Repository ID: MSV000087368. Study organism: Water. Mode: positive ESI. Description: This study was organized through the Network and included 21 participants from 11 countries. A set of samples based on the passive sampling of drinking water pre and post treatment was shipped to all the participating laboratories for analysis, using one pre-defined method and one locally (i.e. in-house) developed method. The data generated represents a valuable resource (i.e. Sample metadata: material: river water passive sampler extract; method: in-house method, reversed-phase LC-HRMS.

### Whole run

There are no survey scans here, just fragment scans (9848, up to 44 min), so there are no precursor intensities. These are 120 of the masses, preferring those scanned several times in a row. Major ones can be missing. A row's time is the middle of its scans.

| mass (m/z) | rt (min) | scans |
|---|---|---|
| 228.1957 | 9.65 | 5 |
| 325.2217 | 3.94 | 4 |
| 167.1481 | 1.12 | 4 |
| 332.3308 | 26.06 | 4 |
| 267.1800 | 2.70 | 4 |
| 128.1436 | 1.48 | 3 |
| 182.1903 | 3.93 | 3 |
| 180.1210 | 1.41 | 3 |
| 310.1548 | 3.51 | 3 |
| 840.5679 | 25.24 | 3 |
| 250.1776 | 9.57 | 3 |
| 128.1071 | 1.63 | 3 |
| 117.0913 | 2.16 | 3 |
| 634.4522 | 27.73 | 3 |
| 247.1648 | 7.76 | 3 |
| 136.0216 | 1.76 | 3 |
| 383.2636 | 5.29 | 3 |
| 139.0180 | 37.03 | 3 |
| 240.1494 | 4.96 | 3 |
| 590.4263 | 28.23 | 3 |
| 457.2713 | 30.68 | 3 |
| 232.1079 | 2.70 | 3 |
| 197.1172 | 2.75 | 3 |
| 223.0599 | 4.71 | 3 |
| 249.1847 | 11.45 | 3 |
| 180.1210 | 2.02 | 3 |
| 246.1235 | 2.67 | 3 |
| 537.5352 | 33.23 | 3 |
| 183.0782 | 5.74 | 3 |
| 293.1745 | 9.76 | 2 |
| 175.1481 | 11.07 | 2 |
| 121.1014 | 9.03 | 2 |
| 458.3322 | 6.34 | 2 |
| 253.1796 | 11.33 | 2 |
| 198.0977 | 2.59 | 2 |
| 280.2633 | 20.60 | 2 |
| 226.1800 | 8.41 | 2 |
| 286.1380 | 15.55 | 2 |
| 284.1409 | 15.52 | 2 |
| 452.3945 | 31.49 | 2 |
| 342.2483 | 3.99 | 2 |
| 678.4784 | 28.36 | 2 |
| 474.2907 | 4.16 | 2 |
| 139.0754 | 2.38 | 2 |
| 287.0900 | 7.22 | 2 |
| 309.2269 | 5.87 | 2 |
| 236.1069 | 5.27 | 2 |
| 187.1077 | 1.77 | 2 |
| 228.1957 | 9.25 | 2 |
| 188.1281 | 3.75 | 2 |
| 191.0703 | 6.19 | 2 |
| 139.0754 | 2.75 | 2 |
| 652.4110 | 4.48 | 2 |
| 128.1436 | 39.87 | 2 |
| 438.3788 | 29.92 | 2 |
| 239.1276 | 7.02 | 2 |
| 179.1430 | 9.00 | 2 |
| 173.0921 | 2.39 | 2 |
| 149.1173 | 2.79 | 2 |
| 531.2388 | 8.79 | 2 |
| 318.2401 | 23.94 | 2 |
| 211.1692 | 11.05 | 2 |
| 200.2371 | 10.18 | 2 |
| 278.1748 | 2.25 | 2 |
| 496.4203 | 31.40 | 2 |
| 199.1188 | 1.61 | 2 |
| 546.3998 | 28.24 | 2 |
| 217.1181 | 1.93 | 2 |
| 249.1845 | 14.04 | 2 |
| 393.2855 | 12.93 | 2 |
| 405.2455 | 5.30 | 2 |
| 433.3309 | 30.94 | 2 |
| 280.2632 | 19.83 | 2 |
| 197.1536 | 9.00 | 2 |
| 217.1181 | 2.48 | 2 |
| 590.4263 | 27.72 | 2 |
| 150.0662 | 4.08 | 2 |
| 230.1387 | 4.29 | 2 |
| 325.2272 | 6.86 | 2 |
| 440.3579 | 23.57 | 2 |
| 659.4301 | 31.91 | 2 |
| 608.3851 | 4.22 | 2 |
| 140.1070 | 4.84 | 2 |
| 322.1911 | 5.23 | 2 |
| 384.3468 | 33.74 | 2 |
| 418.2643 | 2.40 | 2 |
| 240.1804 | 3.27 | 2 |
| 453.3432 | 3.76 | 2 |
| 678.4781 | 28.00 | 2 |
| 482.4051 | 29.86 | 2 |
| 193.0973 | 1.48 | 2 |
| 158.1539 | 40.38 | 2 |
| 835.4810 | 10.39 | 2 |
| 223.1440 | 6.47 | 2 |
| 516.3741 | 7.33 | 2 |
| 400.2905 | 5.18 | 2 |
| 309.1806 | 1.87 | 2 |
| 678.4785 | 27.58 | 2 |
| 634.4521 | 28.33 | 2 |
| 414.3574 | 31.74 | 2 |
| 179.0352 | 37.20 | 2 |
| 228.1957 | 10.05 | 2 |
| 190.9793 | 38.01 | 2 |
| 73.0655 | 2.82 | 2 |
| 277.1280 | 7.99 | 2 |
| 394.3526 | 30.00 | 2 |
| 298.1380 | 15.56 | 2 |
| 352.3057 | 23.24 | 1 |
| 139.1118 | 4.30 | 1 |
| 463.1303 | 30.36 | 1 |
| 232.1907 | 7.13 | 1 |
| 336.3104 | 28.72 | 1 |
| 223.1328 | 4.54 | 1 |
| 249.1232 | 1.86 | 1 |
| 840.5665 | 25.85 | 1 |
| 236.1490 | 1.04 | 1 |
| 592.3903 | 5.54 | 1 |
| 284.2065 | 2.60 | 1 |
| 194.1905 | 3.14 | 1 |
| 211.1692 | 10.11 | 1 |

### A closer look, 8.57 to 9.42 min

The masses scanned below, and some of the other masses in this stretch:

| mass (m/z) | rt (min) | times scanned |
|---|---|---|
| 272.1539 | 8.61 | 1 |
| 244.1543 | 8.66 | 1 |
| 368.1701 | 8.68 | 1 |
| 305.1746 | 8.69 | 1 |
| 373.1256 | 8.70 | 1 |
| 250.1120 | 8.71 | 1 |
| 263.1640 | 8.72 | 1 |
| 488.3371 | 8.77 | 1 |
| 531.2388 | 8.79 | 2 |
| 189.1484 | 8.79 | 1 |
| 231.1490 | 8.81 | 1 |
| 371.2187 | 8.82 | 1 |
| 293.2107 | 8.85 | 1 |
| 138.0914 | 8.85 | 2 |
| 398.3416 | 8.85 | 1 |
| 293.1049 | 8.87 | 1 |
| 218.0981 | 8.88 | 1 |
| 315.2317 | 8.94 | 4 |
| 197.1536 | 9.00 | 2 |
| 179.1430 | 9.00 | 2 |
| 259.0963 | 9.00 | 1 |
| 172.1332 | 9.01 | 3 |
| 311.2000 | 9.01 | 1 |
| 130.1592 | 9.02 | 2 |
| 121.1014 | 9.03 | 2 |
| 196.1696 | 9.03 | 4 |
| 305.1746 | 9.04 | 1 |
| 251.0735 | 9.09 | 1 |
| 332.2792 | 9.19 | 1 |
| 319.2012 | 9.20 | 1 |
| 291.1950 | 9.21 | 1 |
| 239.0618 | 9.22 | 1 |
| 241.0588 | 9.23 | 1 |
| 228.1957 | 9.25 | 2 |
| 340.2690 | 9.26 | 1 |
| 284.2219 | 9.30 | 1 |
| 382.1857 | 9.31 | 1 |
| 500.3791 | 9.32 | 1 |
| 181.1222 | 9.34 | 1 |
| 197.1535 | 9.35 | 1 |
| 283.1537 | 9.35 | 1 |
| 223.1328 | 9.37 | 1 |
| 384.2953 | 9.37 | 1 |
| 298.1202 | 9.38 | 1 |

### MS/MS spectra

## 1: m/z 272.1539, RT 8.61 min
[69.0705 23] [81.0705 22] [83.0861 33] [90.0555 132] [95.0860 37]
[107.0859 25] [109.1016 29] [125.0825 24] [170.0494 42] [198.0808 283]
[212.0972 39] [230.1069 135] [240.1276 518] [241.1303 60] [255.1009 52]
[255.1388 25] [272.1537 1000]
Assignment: Neutral losses: CH4O (methanol) to 240.1276, C3H6 (propene) to 230.1069. C11H21N5OS, [M+H]+: Methoprotryne or an isomer (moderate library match). c1(NC(C)C)nc(NCCCOC)nc(SC)n1

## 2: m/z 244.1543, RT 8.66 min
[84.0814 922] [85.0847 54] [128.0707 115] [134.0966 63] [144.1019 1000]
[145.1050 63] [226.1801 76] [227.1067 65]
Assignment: Fragments: 144.1019 C7H14NO2+, 134.0966 C9H12N+, 128.0707 C6H10NO2+, 84.0814 C5H10N+. Ion formula C12H22NO4+; adduct and structure open. Estimated probability 1.00.

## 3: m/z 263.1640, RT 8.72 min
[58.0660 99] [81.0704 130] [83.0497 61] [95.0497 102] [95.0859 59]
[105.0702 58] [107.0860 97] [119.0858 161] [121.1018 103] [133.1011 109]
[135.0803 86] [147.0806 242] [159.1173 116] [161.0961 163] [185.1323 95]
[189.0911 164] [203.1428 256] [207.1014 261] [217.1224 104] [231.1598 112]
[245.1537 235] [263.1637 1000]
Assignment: Assigned product ions: 245.1537 C16H21O2+, 207.1014 C12H15O3+, 203.1428 C14H19O+, 147.0806 C10H11O+. Ion formula C16H23O3+; adduct and structure open. Estimated probability 1.00.

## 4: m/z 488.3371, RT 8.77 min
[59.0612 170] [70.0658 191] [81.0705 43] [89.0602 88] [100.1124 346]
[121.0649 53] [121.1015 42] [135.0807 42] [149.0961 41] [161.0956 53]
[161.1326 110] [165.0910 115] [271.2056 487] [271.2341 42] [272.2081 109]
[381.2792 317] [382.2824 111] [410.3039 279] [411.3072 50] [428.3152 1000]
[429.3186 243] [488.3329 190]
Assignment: Fragments: 428.3152 C27H42NO3+, 271.2056 C19H27O+, 100.1124 C6H14N+. Ion formula C29H46NO5+; adduct and structure open. Estimated probability 1.00.

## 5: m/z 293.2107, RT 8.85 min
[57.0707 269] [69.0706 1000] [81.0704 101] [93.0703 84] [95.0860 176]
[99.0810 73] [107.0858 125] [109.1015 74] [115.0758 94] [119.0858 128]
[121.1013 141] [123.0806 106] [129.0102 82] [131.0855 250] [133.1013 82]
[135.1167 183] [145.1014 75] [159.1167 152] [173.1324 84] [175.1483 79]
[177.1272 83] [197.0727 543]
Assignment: Assigned ions: 135.1167 C10H15+, 131.0855 C10H11+, 69.0706 C5H9+, 57.0707 C4H9+. Ion formula C18H29O3+; adduct and structure open. Estimated probability 1.00.

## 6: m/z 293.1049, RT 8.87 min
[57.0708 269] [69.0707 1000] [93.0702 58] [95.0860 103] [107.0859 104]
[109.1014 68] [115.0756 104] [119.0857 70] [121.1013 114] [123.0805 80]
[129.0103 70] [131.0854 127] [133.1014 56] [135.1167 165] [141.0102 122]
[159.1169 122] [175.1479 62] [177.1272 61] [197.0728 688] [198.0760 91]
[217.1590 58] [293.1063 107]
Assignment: Assigned product ions: 197.0728 C11H14ClO+, 69.0707 C5H9+, 57.0708 C4H9+. [M+H]+ of C15H17ClN2O2: Climbazole, CC(C)(C)C(=O)C(Oc1ccc(Cl)cc1)n1ccnc1, or an isomer much like it. Estimated probability 0.99.
Candidates for C15H17ClN2O2 [M+H]+, with the chance of each: Climbazole, CC(C)(C)C(=O)C(Oc1ccc(Cl)cc1)n1ccnc1, p=0.31 | not listed, p=0.69

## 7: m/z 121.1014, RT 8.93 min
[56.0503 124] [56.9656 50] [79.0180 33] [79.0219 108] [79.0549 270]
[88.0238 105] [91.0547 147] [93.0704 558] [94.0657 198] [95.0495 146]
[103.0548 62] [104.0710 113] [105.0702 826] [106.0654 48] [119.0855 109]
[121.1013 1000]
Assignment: Fragment formulas: 105.0702 C8H9+, 93.0704 C7H9+, 91.0547 C7H7+, 79.0549 C6H7+. Ion formula C9H13+; adduct and structure open. Estimated probability 0.93.

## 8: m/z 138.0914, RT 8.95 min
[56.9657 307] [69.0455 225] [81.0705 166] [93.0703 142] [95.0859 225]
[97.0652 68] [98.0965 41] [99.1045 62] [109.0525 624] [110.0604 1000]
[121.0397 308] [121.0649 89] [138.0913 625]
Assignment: Likely formula C8H11NO ([M+H]+, ion C8H12NO+). Estimated probability 0.94.
Candidates for C8H11NO [M+H]+, with the chance of each: 4-(ethylamino)phenol, CCNc1ccc(O)cc1, p=0.15 | not listed, p=0.85

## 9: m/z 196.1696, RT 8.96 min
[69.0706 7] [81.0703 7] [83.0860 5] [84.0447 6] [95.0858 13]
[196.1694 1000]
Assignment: Peaks explained: 95.0858 C7H11+, 81.0703 C6H9+. Likely formula C12H21NO ([M+H]+, ion C12H22NO+). Estimated probability 0.91.
Candidates for C12H21NO [M+H]+, with the chance of each: 1-azacyclotridec-3-en-2-one, O=C1C=CCCCCCCCCCN1, p=0.08 | (1,7,7-trimethyl-2-bicyclo[2.2.1]heptanyl) ethanimidate, CC(=N)OC1CC2CCC1(C)C2(C)C, p=0.08 | CC(=O)NCC1C(C=C(C)C)C1(C)C (in silico), p=0.07 | not listed, p=0.77

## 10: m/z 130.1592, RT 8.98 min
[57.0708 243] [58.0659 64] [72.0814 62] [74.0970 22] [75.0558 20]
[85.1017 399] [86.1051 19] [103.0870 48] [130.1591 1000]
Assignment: Ion formula C8H20N+; adduct and structure open. Estimated probability 0.97.

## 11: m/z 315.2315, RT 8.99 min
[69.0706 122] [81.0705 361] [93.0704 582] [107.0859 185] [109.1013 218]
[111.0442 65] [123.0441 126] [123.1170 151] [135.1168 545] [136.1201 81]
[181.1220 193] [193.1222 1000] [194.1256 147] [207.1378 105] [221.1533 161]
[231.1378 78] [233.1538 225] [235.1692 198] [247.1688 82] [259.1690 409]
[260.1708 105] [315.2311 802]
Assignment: Assigned product ions: 193.1222 C12H17O2+, 135.1168 C10H15+, 93.0704 C7H9+. Likely formula C21H30O2 ([M+H]+, ion C21H31O2+). Estimated probability 0.95.
Candidates for C21H30O2 [M+H]+, with the chance of each: delta9-Tetrahydrocannabinol, CCCCCc1cc(O)c2c(c1)OC(C)(C)C1CCC(C)=CC21, p=0.21 | Cannabidiol, C=C(C)C1CCC(C)=CC1c1c(O)cc(CCCCC)cc1O, p=0.19 | Isotetrahydrocannabinol, C=C(C)C1CCC2(C)CC1c1c(O)cc(CCCCC)cc1O2, p=0.04 | C=C(C)C1CCC=C(C)C1c1c(O)cc(CCCCC)cc1O, p=0.04 | CC=CC1CCC(C)=CC1c1c(O)cc(CCCCC)cc1O, p=0.04 | not listed, p=0.48

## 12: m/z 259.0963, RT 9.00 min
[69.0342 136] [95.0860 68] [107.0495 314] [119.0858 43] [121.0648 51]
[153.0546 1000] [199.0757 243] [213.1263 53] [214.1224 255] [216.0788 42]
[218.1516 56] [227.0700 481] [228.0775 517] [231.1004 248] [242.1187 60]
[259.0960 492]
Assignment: Assigned ions: 227.0700 C14H11O3+, 199.0757 C13H11O2+, 153.0546 C8H9O3+, 107.0495 C7H7O+, 95.0860 C7H11+, 69.0342 C4H5O+. Ion formula C15H15O4+; adduct and structure open. Estimated probability 0.99.

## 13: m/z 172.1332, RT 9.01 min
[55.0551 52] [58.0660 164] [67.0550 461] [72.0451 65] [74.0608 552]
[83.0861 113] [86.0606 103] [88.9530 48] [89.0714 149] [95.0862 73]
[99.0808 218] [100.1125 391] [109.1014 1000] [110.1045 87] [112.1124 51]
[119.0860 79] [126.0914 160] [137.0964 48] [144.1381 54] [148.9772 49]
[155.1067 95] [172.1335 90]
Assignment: Fragment formulas: 109.1014 C8H13+, 67.0550 C5H7+. Ion formula C9H18NO2+; adduct and structure open. Estimated probability 1.00.

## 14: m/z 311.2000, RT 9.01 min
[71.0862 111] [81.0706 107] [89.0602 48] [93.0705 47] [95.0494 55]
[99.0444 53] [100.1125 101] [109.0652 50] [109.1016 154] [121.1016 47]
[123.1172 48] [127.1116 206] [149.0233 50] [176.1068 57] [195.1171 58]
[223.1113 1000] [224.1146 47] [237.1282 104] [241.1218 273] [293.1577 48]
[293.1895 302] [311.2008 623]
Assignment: Neutral losses: H2O to 293.1895. Peaks explained: 293.1895 C21H25O+, 241.1218 C16H17O2+, 223.1113 C16H15O+, 127.1116 C8H15O+. Likely Cannabinol, CCCCCc1cc(O)c2c(c1)OC(C)(C)c1ccc(C)cc1-2 (C21H26O2, [M+H]+). Estimated probability 0.77.
Candidates for C21H26O2 [M+H]+, with the chance of each: Cannabinol, CCCCCc1cc(O)c2c(c1)OC(C)(C)c1ccc(C)cc1-2, p=0.77 | 2,4,6-trimethyl-3-pentyl-6H-benzo[c]chromen-1-ol, CCCCCc1c(C)c(O)c2c(c1C)OC(C)c1ccccc1-2, p=0.05 | Cannabinodiol, C=C(C)c1ccc(C)cc1-c1c(O)cc(CCCCC)cc1O, p=0.04 | not listed, p=0.14

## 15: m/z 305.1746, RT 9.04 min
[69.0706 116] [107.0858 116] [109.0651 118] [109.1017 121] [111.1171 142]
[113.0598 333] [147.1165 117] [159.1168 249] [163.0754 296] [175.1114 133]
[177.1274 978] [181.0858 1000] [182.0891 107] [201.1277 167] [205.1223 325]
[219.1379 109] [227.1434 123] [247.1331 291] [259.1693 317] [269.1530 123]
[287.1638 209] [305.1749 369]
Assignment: Fragment formulas: 181.0858 C10H13O3+, 177.1274 C12H17O+, 113.0598 C6H9O2+. Ion formula C18H25O4+; adduct and structure open. Estimated probability 0.99.

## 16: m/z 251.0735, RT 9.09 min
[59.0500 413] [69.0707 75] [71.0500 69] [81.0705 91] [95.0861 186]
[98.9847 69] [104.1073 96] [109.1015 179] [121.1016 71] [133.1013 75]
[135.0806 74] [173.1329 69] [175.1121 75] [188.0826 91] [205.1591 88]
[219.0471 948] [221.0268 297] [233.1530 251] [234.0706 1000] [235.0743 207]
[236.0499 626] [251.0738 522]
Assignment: Fragment formulas: 221.0268 C11H9O3S+, 219.0471 C12H11O2S+, 133.1013 C10H13+, 95.0861 C7H11+, 81.0705 C6H9+, 59.0500 C3H7O+. Likely formula C13H14O3S ([M+H]+, ion C13H15O3S+). Estimated probability 0.94.
Candidates for C13H14O3S [M+H]+, with the chance of each: Dichocetide B, COc1cc([S+](C)[O-])c(OC)c2ccccc12, p=0.34 | not listed, p=0.66

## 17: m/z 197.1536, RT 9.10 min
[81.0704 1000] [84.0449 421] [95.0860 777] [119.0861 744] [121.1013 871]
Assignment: Assigned product ions: 121.1013 C9H13+, 119.0861 C9H11+, 95.0860 C7H11+, 81.0704 C6H9+. Ion formula C12H21O2+; adduct and structure open. Estimated probability 1.00.

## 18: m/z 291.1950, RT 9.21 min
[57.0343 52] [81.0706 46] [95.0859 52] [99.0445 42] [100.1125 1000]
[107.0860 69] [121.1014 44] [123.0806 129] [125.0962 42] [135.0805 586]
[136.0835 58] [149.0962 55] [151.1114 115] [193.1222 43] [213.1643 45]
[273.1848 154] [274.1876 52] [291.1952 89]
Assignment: Neutral losses: H2O to 273.1848. Peaks explained: 273.1848 C18H25O2+, 135.0805 C9H11O+. Likely formula C18H26O3 ([M+H]+, ion C18H27O3+). Some main peaks are unassigned, so the spectrum may be mixed.

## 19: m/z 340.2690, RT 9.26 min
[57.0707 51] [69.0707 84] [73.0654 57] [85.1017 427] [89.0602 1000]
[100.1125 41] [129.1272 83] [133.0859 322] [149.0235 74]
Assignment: Assigned product ions: 133.0859 C6H13O3+, 89.0602 C4H9O2+, 85.1017 C6H13+, 69.0707 C5H9+. Likely formula C16H34O6 ([M+NH4]+, ion C16H38NO6+). Estimated probability 0.97.

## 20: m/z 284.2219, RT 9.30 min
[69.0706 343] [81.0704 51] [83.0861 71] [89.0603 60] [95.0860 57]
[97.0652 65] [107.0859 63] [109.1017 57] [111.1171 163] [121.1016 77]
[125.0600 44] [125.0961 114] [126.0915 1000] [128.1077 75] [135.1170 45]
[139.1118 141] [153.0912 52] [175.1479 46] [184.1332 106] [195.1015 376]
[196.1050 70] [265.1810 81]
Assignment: Assigned ions: 184.1332 C10H18NO2+, 139.1118 C9H15O+, 126.0915 C7H12NO+, 125.0961 C8H13O+, 111.1171 C8H15+, 69.0706 C5H9+. Ion formula C16H30NO3+; adduct and structure open. Estimated probability 0.99.

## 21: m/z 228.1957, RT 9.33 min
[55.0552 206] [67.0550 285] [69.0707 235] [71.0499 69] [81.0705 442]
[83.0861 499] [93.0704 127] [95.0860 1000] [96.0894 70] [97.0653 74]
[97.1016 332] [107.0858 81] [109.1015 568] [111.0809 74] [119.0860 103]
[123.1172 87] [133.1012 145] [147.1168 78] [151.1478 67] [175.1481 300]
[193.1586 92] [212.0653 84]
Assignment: Assigned ions: 109.1015 C8H13+, 95.0860 C7H11+. Ion formula C13H26NO2+; adduct and structure open. Estimated probability 1.00. Likely class: Fatty Acyls.

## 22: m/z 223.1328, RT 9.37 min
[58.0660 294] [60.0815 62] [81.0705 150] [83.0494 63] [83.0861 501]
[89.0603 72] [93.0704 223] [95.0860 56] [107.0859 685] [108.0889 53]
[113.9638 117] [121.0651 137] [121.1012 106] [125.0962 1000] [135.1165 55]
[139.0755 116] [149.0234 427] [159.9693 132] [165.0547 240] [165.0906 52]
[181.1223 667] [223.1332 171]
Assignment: Fragment formulas: 181.1223 C11H17O2+, 125.0962 C8H13O+, 107.0859 C8H11+. Ion formula C13H19O3+; adduct and structure open. Estimated probability 0.99.

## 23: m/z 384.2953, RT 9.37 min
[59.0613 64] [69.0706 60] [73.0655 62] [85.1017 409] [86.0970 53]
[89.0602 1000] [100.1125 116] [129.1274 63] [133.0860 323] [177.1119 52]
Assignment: Assigned product ions: 133.0860 C6H13O3+, 129.1274 C8H17O+, 89.0602 C4H9O2+, 85.1017 C6H13+. Likely formula C18H38O7 ([M+NH4]+, ion C18H42NO7+). Estimated probability 0.97.
Candidates for C18H38O7 [M+NH4]+, with the chance of each: CCCCCCOCCOCCOCCOCCOCCOCCO, p=0.16 | CCC(C)CCOCCOCCOCCOCCOCCOCCO, p=0.10 | CC(C)CCCOCCOCCOCCOCCOCCOCCO (in silico), p=0.04 | not listed, p=0.70

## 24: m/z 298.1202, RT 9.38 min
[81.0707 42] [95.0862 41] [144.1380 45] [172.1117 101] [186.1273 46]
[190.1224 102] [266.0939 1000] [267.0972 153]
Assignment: Neutral losses: CH4O to 266.0939. Fragment formulas: 266.0939 C14H17ClNO2+, 190.1224 C12H16NO+. Likely Metolachlor-TP SYN547977, COCC(C)N(C(=O)CCl)c1c(C)cccc1C(C)=O or a close isomer (C15H20ClNO3, [M+H]+). Estimated probability 0.74.
Candidates for C15H20ClNO3 [M+H]+, with the chance of each: Metolachlor-TP SYN547977, COCC(C)N(C(=O)CCl)c1c(C)cccc1C(C)=O, p=0.37 | not listed, p=0.63

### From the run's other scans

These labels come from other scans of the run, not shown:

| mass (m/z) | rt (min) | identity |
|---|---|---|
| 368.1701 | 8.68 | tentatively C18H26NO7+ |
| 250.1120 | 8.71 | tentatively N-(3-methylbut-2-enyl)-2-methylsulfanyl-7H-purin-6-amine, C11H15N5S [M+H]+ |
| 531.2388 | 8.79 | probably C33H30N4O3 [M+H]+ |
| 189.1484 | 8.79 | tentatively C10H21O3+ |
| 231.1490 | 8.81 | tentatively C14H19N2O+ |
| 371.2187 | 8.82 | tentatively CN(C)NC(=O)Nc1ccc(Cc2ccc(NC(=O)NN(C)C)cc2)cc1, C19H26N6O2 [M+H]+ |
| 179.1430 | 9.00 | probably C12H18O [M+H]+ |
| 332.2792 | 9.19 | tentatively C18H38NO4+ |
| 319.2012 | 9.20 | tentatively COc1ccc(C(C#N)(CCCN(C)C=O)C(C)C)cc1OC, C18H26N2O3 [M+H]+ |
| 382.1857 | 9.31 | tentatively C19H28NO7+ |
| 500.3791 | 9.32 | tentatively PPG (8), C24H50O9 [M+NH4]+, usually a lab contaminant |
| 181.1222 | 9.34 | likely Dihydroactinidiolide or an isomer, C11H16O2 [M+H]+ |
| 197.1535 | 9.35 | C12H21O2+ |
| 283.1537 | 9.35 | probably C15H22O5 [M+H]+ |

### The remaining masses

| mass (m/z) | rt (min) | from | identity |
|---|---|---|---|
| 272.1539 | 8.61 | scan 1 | tentatively Methoprotryne or an isomer, C11H21N5OS [M+H]+ |
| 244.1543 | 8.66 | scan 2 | C12H22NO4+ |
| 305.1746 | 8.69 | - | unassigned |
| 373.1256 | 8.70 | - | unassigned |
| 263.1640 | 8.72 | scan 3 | C16H23O3+ |
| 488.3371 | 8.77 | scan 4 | C29H46NO5+ |
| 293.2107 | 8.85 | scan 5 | C18H29O3+ |
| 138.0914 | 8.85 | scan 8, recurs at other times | probably C8H11NO [M+H]+ (perhaps background, or a peak's tail) |
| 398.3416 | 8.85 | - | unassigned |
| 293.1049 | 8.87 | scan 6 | Climbazole or an isomer, C15H17ClN2O2 [M+H]+ |
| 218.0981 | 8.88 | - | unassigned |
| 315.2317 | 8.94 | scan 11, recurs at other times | probably C21H30O2 [M+H]+ (perhaps background, or a peak's tail) |
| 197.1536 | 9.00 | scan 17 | C12H21O2+ |
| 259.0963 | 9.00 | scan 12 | C15H15O4+ |
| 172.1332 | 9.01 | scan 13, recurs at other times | C9H18NO2+ (perhaps background, or a peak's tail) |
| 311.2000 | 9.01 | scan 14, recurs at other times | likely Cannabinol, C21H26O2 [M+H]+ (perhaps background, or a peak's tail) |
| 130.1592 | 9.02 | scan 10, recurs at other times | C8H20N+ (perhaps background, or a peak's tail) |
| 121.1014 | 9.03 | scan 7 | C9H13+ |
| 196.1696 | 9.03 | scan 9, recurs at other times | probably C12H21NO [M+H]+ (perhaps background, or a peak's tail) |
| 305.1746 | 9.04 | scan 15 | C18H25O4+ |
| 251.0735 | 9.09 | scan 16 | probably C13H14O3S [M+H]+ |
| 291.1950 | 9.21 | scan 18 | probably C18H26O3 [M+H]+ (the spectrum may be mixed) |
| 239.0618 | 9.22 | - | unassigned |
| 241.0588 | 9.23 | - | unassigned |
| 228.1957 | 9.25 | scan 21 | C13H26NO2+ |
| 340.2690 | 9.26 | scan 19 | probably C16H34O6 [M+NH4]+ |
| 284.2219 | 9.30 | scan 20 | C16H30NO3+ |
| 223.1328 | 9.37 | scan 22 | C13H19O3+ |
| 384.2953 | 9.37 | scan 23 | probably C18H38O7 [M+NH4]+ |
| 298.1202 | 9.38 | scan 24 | likely Metolachlor-TP SYN547977 or an isomer, C15H20ClNO3 [M+H]+ |